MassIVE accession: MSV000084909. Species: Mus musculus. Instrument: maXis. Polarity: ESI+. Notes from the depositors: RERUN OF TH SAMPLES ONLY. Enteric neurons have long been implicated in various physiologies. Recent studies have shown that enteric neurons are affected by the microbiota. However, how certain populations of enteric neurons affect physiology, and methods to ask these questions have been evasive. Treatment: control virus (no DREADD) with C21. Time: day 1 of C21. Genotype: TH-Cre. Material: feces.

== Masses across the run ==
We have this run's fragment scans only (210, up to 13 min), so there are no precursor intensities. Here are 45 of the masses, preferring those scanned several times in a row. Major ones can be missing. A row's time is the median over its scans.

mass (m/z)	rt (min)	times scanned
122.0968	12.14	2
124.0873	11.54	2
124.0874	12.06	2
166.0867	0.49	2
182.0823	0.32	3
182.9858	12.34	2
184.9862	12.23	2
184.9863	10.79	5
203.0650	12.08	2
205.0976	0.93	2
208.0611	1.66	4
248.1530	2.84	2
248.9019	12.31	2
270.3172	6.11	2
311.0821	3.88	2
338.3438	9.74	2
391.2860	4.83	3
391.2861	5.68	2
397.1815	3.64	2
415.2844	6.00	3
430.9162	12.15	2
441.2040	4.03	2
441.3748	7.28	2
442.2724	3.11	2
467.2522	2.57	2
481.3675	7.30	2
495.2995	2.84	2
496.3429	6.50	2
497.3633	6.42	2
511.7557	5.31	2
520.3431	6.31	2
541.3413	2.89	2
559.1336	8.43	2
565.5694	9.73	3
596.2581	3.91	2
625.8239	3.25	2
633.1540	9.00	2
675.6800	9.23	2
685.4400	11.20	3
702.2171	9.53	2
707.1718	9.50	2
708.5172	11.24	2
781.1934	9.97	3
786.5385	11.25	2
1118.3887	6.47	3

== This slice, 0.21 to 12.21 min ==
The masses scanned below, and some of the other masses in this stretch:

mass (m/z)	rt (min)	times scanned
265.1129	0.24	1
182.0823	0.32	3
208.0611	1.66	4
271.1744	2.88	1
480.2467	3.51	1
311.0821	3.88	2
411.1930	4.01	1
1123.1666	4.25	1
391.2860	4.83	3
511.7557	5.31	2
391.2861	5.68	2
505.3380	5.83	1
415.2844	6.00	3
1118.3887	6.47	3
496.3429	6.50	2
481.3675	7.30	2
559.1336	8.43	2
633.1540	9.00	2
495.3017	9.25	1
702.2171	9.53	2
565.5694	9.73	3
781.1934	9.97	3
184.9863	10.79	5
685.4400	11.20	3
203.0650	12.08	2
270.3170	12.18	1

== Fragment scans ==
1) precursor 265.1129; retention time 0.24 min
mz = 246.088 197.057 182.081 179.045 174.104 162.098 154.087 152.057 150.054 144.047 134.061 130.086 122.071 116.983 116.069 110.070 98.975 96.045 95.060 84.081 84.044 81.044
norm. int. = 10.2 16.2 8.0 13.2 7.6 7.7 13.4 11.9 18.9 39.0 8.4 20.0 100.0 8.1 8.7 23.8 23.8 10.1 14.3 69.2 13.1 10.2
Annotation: Best ion formula, uncertain: C12H17N4OS+.
Fragment ions: 81.044 C4H5N2+; 84.044 C4H6NO+; 84.081 C5H10N+; 95.060 C5H7N2+; 96.045 C5H6NO+; 110.070 C5H8N3+; 122.071 C6H8N3+; 134.061 C8H8NO+; 144.047 C6H10NOS+

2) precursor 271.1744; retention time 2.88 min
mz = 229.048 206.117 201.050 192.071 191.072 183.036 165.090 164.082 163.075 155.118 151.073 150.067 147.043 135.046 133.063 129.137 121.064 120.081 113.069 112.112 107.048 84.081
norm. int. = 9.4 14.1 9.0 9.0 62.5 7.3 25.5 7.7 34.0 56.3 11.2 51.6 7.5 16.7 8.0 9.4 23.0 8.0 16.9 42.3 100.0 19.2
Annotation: By mass alone: 129.137 C7H17N2+, 120.081 C8H10N+, 112.112 C7H14N+, 84.081 C5H10N+.

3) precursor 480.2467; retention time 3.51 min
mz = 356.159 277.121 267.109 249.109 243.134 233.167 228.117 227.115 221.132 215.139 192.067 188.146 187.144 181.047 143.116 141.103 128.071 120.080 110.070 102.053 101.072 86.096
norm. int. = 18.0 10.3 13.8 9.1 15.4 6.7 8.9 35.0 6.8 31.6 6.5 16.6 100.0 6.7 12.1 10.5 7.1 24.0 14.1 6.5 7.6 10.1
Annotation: By mass alone: 102.053 C4H8NO2+, 86.096 C5H12N+.

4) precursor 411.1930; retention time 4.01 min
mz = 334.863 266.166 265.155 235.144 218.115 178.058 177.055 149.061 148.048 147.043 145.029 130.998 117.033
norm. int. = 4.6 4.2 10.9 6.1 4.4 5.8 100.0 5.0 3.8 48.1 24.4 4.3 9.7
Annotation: Likely COc1cc(C=CC(=O)NCCCCNC(=O)C=Cc2ccc(O)cc2)ccc1O (C23H26N2O5, [M+H]+).
Fragment ions: 117.033 C8H5O+; 130.998 C4H3O5+; 145.029 C9H5O2+; 147.043 C9H7O2+ coumaroyl acylium; 177.055 C10H9O3+ feruloyl acylium; 235.144 C13H19N2O2+; 265.155 C14H21N2O3+
Structure candidates for C23H26N2O5 [M+H]+, most likely first: COc1cc(C=CC(=O)NCCCCNC(=O)C=Cc2ccc(O)cc2)ccc1O, p=0.78; something else, p=0.22

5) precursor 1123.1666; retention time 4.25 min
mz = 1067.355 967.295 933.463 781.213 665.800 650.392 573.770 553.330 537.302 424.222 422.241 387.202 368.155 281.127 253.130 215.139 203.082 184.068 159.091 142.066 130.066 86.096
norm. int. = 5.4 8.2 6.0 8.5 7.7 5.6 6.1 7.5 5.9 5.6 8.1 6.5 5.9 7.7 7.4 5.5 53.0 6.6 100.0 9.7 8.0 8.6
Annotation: By mass alone: 130.066 C9H8N+, 86.096 C5H12N+.

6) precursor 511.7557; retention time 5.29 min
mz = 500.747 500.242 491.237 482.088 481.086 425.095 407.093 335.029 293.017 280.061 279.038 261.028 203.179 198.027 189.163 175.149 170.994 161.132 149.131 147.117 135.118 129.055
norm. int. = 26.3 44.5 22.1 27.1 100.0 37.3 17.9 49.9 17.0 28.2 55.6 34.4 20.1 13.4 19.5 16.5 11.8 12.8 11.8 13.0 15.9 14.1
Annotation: By mass alone: 161.132 C12H17+, 147.117 C11H15+.

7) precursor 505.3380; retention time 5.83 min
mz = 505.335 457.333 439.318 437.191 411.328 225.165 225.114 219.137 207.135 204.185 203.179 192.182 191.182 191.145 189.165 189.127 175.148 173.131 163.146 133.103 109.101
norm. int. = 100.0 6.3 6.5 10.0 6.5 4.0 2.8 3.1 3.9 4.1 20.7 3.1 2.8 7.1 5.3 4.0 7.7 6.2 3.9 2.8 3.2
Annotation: Neutral losses: CH4S to 457.333. By mass alone: 109.101 C8H13+.

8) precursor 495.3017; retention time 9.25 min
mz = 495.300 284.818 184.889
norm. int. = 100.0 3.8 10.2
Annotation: Best ion formula, uncertain: C33H39N2O2+. This scan alone may not settle the call.

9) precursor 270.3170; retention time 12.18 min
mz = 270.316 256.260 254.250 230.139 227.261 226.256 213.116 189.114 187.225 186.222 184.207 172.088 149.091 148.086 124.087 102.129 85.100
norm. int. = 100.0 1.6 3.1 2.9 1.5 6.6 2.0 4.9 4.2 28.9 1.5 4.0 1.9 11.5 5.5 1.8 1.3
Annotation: Composition C18H40N+; not identified further.

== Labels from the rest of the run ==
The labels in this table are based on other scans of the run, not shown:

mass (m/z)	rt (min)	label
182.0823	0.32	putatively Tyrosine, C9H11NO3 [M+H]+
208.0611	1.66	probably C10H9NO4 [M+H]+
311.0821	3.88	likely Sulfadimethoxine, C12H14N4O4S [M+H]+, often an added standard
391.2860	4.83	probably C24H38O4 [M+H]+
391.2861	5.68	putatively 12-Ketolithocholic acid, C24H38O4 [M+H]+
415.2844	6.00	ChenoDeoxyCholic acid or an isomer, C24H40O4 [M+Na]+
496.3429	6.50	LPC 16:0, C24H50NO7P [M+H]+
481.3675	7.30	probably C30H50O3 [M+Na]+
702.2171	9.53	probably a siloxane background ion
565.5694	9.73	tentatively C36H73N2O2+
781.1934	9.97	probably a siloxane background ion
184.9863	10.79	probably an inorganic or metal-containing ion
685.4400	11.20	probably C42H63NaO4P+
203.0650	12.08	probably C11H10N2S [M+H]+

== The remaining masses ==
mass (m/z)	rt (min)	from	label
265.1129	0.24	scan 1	tentatively C12H17N4OS+
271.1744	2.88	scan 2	not assigned
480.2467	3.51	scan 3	not assigned
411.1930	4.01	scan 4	likely COc1cc(C=CC(=O)NCCCCNC(=O)C=Cc2ccc(O)cc2)ccc1O, C23H26N2O5 [M+H]+
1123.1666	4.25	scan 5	not assigned
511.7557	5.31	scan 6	not assigned
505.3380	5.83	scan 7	not assigned
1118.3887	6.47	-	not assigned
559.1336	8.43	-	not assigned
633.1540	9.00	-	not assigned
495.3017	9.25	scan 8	tentatively C33H39N2O2+
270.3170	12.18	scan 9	probably C18H40N+